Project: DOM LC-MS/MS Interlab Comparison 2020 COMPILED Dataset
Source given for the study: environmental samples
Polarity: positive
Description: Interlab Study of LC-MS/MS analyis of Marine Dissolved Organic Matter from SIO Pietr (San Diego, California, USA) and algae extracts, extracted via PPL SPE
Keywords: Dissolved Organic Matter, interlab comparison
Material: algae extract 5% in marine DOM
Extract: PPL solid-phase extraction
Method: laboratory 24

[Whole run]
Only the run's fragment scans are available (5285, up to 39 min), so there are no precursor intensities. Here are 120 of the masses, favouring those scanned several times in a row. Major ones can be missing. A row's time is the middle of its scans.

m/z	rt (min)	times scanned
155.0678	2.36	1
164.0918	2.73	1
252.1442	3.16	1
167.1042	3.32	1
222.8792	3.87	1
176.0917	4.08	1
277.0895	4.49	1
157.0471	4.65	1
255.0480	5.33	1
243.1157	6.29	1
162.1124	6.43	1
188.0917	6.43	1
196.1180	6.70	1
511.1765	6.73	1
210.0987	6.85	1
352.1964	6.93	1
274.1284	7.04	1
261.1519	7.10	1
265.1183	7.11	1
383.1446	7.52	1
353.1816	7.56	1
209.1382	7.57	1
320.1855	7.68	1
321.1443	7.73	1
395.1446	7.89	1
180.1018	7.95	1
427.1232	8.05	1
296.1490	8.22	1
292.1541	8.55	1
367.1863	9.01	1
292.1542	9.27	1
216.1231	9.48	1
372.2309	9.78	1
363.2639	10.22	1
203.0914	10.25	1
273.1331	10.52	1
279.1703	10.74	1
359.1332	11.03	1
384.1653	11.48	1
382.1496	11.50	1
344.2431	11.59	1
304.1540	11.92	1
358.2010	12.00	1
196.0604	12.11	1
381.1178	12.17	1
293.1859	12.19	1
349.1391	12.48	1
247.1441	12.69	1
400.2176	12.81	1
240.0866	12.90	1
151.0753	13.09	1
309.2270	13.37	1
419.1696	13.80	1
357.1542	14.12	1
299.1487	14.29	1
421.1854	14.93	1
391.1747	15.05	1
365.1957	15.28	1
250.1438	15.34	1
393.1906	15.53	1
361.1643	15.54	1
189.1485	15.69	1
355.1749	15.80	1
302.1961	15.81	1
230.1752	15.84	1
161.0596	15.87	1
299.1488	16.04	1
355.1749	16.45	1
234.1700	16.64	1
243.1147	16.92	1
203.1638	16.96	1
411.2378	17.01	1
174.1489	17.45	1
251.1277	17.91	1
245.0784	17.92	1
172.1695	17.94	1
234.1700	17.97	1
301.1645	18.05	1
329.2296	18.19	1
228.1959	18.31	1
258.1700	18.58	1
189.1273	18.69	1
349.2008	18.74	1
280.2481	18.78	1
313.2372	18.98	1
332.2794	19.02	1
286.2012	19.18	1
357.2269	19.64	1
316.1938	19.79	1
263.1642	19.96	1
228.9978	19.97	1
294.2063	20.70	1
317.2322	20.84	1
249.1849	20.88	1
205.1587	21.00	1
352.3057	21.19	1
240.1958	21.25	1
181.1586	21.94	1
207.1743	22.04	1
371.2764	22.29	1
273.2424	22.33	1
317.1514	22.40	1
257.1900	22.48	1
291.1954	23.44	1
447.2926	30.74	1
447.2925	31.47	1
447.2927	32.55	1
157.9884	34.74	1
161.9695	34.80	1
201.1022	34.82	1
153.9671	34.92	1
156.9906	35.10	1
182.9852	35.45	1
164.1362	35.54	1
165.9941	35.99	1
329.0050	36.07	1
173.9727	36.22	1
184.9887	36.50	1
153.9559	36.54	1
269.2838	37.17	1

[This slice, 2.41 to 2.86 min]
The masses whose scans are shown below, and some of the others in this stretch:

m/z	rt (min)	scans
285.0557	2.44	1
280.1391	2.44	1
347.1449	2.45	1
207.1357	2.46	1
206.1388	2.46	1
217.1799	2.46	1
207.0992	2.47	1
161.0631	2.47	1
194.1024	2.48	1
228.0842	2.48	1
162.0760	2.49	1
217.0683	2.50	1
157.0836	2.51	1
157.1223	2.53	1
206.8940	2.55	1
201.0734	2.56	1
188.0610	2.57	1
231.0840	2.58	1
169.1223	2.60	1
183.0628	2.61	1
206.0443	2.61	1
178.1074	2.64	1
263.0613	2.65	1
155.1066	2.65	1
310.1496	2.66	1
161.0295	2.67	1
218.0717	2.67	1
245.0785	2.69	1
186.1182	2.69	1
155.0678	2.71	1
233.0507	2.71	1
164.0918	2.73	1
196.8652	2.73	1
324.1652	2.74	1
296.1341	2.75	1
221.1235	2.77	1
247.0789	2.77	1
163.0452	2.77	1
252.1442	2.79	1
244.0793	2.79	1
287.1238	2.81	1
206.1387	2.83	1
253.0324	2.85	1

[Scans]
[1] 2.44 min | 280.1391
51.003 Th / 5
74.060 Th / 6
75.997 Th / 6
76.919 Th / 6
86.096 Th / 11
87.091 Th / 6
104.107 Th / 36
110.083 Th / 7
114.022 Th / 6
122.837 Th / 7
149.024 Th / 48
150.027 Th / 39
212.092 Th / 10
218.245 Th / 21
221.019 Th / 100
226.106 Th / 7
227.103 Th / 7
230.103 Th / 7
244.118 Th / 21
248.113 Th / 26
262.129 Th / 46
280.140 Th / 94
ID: Tentative composition C11H22NO7+.
Peaks: 74.060: C3H8NO+ | 86.096: C5H12N+ | 104.107: C5H14NO+ | 149.024: C8H5O3+ | 212.092: C10H14NO4+ | 230.103: C10H16NO5+ | 244.118: C11H18NO5+ loss of 2 H2O | 248.113: C10H18NO6+ loss of CH4O | 262.129: C11H20NO6+ loss of H2O | 280.140: precursor

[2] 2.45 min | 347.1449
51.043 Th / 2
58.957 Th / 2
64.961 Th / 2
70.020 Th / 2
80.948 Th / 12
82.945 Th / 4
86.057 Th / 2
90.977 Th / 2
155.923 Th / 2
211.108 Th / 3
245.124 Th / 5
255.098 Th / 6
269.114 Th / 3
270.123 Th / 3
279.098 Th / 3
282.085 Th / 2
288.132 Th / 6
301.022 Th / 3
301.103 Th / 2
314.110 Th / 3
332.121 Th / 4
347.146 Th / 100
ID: Tentative composition C14H23N2O8+. A better scan would help confirm this.

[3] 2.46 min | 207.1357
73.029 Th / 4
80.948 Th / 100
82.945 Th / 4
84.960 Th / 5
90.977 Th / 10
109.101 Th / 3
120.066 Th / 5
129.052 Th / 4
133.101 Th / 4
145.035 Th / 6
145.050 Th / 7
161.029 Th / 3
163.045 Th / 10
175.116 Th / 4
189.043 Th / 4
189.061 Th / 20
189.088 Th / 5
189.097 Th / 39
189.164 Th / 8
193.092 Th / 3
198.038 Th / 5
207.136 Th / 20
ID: Tentative composition C11H20NaO2+. Another ion of the same compound would help confirm this.

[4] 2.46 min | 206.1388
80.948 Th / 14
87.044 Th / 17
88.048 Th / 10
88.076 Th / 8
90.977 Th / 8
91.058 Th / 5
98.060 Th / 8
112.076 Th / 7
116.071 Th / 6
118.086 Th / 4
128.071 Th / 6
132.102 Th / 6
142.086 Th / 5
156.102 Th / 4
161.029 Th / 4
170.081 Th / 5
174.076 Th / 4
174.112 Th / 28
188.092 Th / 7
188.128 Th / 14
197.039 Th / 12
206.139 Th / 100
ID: Ion C9H20NO4+, likely [M+H]+ of C9H19NO4; structure open.
Peaks: 87.044: C4H7O2+ | 88.076: C4H10NO+ | 98.060: C5H8NO+ | 112.076: C6H10NO+ | 116.071: C5H10NO2+ loss of C4H10O2 | 118.086: C5H12NO2+ loss of C4H8O2 | 128.071: C6H10NO2+ | 132.102: C6H14NO2+ loss of C3H6O2 | 142.086: C7H12NO2+ | 156.102: C8H14NO2+ | 174.112: C8H16NO3+ loss of CH4O | 188.128: C9H18NO3+ loss of H2O | 206.139: precursor

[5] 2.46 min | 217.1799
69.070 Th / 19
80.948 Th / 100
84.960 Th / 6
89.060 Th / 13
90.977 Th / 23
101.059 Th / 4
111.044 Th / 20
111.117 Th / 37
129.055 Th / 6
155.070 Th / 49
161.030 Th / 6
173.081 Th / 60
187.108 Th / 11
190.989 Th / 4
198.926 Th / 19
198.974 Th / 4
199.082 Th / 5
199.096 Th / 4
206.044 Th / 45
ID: Tentative composition C12H25O3+.

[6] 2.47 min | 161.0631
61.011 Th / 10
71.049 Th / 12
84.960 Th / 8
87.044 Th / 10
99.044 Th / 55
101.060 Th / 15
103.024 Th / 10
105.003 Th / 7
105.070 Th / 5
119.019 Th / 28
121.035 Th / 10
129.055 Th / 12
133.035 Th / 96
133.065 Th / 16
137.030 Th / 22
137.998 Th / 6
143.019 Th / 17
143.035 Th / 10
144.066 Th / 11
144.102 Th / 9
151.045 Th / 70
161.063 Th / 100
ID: Tentative composition C7H13O2S+. This spectrum alone may not be enough to confirm it.

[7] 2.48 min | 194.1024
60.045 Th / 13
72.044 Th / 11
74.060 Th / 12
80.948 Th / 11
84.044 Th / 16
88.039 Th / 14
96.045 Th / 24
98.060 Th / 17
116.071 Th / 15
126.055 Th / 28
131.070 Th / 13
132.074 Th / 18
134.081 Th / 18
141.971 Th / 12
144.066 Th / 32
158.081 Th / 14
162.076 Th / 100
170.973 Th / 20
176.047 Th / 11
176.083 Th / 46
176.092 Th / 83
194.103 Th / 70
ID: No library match. Formula: undetermined. Neutral losses: H2O to 176.092, CH4O to 162.076, 2 H2O to 158.081, C2H4O2 to 134.081. By mass alone: 162.076 C6H12NO4+, 134.081 C5H12NO3+, 131.070 C6H11O3+, 116.071 C5H10NO2+, 88.039 C3H6NO2+, 74.060 C3H8NO+, 72.044 C3H6NO+, 60.045 C2H6NO+.

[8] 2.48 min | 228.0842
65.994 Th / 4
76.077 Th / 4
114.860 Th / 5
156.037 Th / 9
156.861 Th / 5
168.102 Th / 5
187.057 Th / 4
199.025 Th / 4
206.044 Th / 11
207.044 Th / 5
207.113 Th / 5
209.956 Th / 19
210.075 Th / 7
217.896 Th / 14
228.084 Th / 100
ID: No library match. Formula: undetermined. Neutral losses: H2O to 210.075.

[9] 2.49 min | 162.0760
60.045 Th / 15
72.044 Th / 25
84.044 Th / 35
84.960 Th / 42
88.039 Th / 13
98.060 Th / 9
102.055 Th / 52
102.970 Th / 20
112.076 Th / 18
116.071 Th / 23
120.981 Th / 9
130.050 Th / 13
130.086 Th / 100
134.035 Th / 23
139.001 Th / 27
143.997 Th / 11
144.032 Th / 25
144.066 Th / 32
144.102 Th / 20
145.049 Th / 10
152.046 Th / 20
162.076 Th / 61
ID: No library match. Formula: undetermined. Neutral losses: H2O to 144.066, CH4O to 130.050, CH2O2 to 116.071, C2H4O2 to 102.055. By mass alone: 145.049 C6H9O4+, 144.066 C6H10NO3+, 130.086 C6H12NO2+, 130.050 C5H8NO3+, 116.071 C5H10NO2+, 112.076 C6H10NO+, 102.055 C4H8NO2+, 98.060 C5H8NO+, 88.039 C3H6NO2+, 84.044 C4H6NO+, 72.044 C3H6NO+, 60.045 C2H6NO+.

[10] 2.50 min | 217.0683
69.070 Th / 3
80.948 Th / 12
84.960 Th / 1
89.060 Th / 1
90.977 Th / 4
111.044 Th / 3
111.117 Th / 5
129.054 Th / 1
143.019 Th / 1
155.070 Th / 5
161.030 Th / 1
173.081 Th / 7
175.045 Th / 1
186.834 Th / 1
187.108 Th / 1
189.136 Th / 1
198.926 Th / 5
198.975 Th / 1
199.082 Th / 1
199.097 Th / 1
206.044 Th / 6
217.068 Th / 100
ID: Tentative composition C7H14NaO6+. Another ion of the same compound would help confirm this.

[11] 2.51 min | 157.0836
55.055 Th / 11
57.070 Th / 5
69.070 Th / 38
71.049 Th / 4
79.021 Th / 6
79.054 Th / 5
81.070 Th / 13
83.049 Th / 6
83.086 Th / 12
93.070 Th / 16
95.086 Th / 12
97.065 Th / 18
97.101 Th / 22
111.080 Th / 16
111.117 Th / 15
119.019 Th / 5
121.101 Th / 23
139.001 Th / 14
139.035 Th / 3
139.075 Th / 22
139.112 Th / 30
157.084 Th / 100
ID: Ion C6H14NaO3+, likely [M+Na]+ of C6H14O3; structure open.

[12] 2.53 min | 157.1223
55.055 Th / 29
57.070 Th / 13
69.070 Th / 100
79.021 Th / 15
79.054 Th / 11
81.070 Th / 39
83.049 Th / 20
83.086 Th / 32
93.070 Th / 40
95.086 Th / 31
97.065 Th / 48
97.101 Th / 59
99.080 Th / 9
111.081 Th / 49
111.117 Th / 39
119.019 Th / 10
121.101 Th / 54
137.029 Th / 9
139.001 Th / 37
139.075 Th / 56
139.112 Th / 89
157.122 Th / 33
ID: Ion C9H17O2+, likely [M+H]+ of C9H16O2; structure open.
Peaks: 55.055: C4H7+ | 57.070: C4H9+ | 69.070: C5H9+ loss of C4H8O2 | 79.054: C6H7+ | 81.070: C6H9+ loss of C3H8O2 | 83.049: C5H7O+ loss of C4H10O | 83.086: C6H11+ loss of C3H6O2 | 93.070: C7H9+ | 95.086: C7H11+ loss of C2H6O2 | 97.065: C6H9O+ loss of C3H8O | 97.101: C7H13+ loss of C2H4O2 | 99.080: C6H11O+ loss of C3H6O | 111.081: C7H11O+ loss of C2H6O | 111.117: C8H15+ loss of CH2O2 | 121.101: C9H13+ loss of 2 H2O | 139.112: C9H15O+ loss of H2O | 157.122: precursor
Chance of each structure for C9H16O2 [M+H]+: Delta-nonalactone, CCCCC1CCCC(=O)O1: 0.10 | other: 0.90

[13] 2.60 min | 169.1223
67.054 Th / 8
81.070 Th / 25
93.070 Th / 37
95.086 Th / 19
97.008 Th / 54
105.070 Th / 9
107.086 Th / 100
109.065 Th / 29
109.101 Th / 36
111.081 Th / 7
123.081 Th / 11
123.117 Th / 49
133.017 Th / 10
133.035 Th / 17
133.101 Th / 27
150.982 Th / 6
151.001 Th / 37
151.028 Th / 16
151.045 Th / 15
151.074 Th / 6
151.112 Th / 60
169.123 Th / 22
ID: Ion C10H17O2+, likely [M+H]+ of C10H16O2; structure open.
Peaks: 67.054: C5H7+ | 81.070: C6H9+ loss of C4H8O2 | 93.070: C7H9+ loss of C3H8O2 | 95.086: C7H11+ loss of C3H6O2 | 105.070: C8H9+ | 107.086: C8H11+ loss of C2H6O2 | 109.065: C7H9O+ loss of C3H8O | 109.101: C8H13+ loss of C2H4O2 | 111.081: C7H11O+ loss of C3H6O | 123.081: C8H11O+ loss of C2H6O | 123.117: C9H15+ loss of CH2O2 | 133.101: C10H13+ loss of 2 H2O | 151.112: C10H15O+ loss of H2O | 169.123: precursor

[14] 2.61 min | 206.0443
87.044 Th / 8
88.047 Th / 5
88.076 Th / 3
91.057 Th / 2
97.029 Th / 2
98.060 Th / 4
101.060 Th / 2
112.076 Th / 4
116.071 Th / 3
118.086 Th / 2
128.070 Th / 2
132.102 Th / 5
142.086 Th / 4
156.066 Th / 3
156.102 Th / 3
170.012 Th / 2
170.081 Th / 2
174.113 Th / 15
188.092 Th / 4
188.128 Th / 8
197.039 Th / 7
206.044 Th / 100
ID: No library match. Formula: undetermined. By mass alone: 156.066 C7H10NO3+, 128.070 C6H10NO2+, 98.060 C5H8NO+, 97.029 C5H5O2+, 87.044 C4H7O2+.

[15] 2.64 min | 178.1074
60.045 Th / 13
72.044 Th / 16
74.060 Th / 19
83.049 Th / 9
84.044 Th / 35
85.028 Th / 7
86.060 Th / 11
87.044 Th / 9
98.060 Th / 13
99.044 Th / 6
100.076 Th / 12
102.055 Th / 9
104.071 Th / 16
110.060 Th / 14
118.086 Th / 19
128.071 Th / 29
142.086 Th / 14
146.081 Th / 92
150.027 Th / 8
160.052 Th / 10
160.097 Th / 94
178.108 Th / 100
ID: Ion C7H16NO4+, likely [M+H]+ of C7H15NO4; structure open. Class: Organooxygen compounds.
Peaks: 60.045: C2H6NO+ | 72.044: C3H6NO+ | 74.060: C3H8NO+ | 83.049: C5H7O+ | 84.044: C4H6NO+ | 85.028: C4H5O2+ | 86.060: C4H8NO+ loss of C3H8O3 | 87.044: C4H7O2+ loss of C3H9NO2 | 98.060: C5H8NO+ | 99.044: C5H7O2+ | 100.076: C5H10NO+ loss of C2H6O3 | 102.055: C4H8NO2+ loss of C3H8O2 | 104.071: C4H10NO2+ loss of C3H6O2 | 110.060: C6H8NO+ | 118.086: C5H12NO2+ loss of C2H4O2 | 128.071: C6H10NO2+ | 142.086: C7H12NO2+ loss of 2 H2O | 146.081: C6H12NO3+ loss of CH4O | 160.097: C7H14NO3+ loss of H2O | 178.108: precursor

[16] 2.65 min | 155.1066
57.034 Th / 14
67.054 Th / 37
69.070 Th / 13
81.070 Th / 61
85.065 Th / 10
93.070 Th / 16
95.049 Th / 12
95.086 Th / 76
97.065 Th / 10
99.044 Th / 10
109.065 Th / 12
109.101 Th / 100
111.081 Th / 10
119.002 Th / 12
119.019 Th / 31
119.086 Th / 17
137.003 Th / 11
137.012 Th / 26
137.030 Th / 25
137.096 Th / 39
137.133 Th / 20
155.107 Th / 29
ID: Ion C9H15O2+, likely [M+H]+ of C9H14O2; structure open.
Peaks: 57.034: C3H5O+ loss of C6H10O | 67.054: C5H7+ loss of C4H8O2 | 69.070: C5H9+ loss of C4H6O2 | 81.070: C6H9+ loss of C3H6O2 | 85.065: C5H9O+ loss of C4H6O | 93.070: C7H9+ loss of C2H6O2 | 95.049: C6H7O+ loss of C3H8O | 95.086: C7H11+ loss of C2H4O2 | 97.065: C6H9O+ loss of C3H6O | 99.044: C5H7O2+ loss of C4H8 | 109.065: C7H9O+ loss of C2H6O | 109.101: C8H13+ loss of CH2O2 | 111.081: C7H11O+ loss of C2H4O | 119.086: C9H11+ loss of 2 H2O | 137.096: C9H13O+ loss of H2O | 155.107: precursor
Chance of each structure for C9H14O2 [M+H]+: 5-pent-1-enyloxolan-2-one, CCCC=CC1CCC(=O)O1: 0.17 | other: 0.83

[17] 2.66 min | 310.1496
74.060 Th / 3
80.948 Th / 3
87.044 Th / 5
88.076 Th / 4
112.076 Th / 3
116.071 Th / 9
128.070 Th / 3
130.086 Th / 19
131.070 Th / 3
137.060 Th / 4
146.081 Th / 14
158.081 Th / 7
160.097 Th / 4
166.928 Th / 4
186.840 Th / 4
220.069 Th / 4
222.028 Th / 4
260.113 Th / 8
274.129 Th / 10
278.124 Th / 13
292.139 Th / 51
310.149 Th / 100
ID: Ion C12H24NO8+, likely [M+H]+ of C12H23NO8; structure open. Class: Organooxygen compounds.
Peaks: 74.060: C3H8NO+ | 87.044: C4H7O2+ | 88.076: C4H10NO+ | 112.076: C6H10NO+ | 116.071: C5H10NO2+ | 128.070: C6H10NO2+ | 130.086: C6H12NO2+ | 131.070: C6H11O3+ | 137.060: C8H9O2+ | 146.081: C6H12NO3+ | 158.081: C7H12NO3+ | 160.097: C7H14NO3+ | 260.113: C11H18NO6+ | 274.129: C12H20NO6+ loss of 2 H2O | 278.124: C11H20NO7+ loss of CH4O | 292.139: C12H22NO7+ loss of H2O | 310.149: precursor

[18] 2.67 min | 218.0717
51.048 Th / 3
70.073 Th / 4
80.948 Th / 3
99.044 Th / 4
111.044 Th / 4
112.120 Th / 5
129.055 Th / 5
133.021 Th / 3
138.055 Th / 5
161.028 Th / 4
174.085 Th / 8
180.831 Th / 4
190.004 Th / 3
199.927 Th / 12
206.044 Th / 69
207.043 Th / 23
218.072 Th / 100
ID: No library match. Formula: undetermined.

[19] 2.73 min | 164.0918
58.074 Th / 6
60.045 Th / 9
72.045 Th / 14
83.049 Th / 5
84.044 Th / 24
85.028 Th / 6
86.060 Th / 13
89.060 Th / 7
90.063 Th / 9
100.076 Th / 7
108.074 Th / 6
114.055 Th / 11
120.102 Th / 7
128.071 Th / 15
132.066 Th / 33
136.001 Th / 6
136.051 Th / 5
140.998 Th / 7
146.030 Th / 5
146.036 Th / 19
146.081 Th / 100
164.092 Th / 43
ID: Ion C6H14NO4+, likely [M+H]+ of C6H13NO4; structure open.
Peaks: 60.045: C2H6NO+ | 72.045: C3H6NO+ loss of C3H8O3 | 83.049: C5H7O+ | 84.044: C4H6NO+ | 85.028: C4H5O2+ | 86.060: C4H8NO+ loss of C2H6O3 | 89.060: C4H9O2+ loss of C2H5NO2 | 100.076: C5H10NO+ loss of CH2O2 + H2O | 114.055: C5H8NO2+ | 120.102: C5H14NO2+ loss of CO2 | 128.071: C6H10NO2+ loss of 2 H2O | 132.066: C5H10NO3+ loss of CH4O | 146.081: C6H12NO3+ loss of H2O | 164.092: precursor

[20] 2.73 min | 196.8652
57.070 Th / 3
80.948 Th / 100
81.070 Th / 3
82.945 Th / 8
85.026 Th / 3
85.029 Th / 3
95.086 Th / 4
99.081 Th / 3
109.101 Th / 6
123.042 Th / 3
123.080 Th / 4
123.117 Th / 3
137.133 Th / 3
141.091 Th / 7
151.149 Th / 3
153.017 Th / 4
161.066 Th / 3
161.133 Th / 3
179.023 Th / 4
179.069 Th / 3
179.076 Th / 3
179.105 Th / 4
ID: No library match. Formula: undetermined.

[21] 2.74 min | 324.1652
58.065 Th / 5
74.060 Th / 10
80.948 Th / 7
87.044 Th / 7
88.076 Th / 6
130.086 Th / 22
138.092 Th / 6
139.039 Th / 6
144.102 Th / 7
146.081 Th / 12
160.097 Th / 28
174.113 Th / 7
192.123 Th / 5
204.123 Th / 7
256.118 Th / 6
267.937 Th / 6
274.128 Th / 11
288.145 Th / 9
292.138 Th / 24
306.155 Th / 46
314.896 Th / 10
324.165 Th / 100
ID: Ion C13H26NO8+, likely [M+H]+ of C13H25NO8; structure open.
Peaks: 58.065: C3H8N+ | 74.060: C3H8NO+ | 87.044: C4H7O2+ | 88.076: C4H10NO+ | 130.086: C6H12NO2+ | 138.092: C8H12NO+ | 139.039: C7H7O3+ | 144.102: C7H14NO2+ | 146.081: C6H12NO3+ | 160.097: C7H14NO3+ | 174.113: C8H16NO3+ | 192.123: C8H18NO4+ | 204.123: C9H18NO4+ | 256.118: C12H18NO5+ | 274.128: C12H20NO6+ | 288.145: C13H22NO6+ loss of 2 H2O | 292.138: C12H22NO7+ loss of CH4O | 306.155: C13H24NO7+ loss of H2O | 324.165: precursor

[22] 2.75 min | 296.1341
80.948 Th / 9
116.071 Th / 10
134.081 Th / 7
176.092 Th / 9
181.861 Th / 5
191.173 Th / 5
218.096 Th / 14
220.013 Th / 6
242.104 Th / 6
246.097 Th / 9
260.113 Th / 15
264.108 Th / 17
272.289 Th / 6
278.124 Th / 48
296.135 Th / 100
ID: Ion C11H22NO8+, likely [M+H]+ of C11H21NO8; structure open.
Peaks: 116.071: C5H10NO2+ | 134.081: C5H12NO3+ | 176.092: C7H14NO4+ | 246.097: C10H16NO6+ | 260.113: C11H18NO6+ loss of 2 H2O | 264.108: C10H18NO7+ loss of CH4O | 278.124: C11H20NO7+ loss of H2O | 296.135: precursor

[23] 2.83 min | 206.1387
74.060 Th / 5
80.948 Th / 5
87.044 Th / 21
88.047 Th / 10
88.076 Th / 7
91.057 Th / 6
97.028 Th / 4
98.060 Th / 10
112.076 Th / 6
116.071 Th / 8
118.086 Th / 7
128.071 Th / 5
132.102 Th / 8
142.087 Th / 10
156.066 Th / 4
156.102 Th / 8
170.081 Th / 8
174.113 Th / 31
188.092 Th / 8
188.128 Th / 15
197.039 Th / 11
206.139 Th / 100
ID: Composition C9H20NO4+; not identified further.
Peaks: 74.060: C3H8NO+ | 87.044: C4H7O2+ | 88.076: C4H10NO+ | 97.028: C5H5O2+ | 98.060: C5H8NO+ | 112.076: C6H10NO+ | 116.071: C5H10NO2+ loss of C4H10O2 | 118.086: C5H12NO2+ loss of C4H8O2 | 128.071: C6H10NO2+ | 132.102: C6H14NO2+ loss of C3H6O2 | 142.087: C7H12NO2+ | 156.102: C8H14NO2+ | 174.113: C8H16NO3+ loss of CH4O | 188.128: C9H18NO3+ loss of H2O | 206.139: precursor

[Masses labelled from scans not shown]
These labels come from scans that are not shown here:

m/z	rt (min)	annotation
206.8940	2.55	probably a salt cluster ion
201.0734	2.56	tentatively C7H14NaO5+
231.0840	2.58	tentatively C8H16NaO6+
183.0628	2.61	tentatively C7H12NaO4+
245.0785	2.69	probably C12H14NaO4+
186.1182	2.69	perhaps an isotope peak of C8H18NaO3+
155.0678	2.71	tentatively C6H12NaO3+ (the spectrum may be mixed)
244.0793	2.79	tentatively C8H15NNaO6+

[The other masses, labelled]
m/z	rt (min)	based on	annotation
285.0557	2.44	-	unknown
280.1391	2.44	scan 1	tentatively C11H22NO7+
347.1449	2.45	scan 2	tentatively C14H23N2O8+
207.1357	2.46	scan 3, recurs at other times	tentatively C11H20NaO2+ (perhaps background, or a peak's tail)
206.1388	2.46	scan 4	probably C9H19NO4 [M+H]+
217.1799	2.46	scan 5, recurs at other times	tentatively C12H25O3+ (perhaps background, or a peak's tail)
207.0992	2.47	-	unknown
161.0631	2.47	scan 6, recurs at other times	tentatively C7H13O2S+ (perhaps background, or a peak's tail)
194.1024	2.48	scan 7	unknown
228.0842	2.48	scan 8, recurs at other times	unknown (perhaps background, or a peak's tail)
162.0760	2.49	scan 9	unknown
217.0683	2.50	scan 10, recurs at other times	tentatively C7H14NaO6+ (perhaps background, or a peak's tail)
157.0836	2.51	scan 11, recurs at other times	probably C6H14O3 [M+Na]+ (perhaps background, or a peak's tail)
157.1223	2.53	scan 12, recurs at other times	probably C9H16O2 [M+H]+ (perhaps background, or a peak's tail)
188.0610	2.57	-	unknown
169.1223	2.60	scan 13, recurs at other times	probably C10H16O2 [M+H]+ (perhaps background, or a peak's tail)
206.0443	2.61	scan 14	unknown
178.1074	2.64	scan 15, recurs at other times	probably C7H15NO4 [M+H]+ (perhaps background, or a peak's tail)
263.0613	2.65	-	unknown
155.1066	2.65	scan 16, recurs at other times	probably C9H14O2 [M+H]+ (perhaps background, or a peak's tail)
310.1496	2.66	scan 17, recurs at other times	probably C12H23NO8 [M+H]+ (perhaps background, or a peak's tail)
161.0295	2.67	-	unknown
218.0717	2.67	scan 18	unknown
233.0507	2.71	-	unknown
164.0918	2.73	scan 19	probably C6H13NO4 [M+H]+
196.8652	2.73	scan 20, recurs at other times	unknown (perhaps background, or a peak's tail)
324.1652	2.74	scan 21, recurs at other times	probably C13H25NO8 [M+H]+ (perhaps background, or a peak's tail)
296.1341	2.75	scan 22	probably C11H21NO8 [M+H]+
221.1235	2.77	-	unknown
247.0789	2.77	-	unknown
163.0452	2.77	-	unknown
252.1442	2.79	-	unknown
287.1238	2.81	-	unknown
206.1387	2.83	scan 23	C9H20NO4+
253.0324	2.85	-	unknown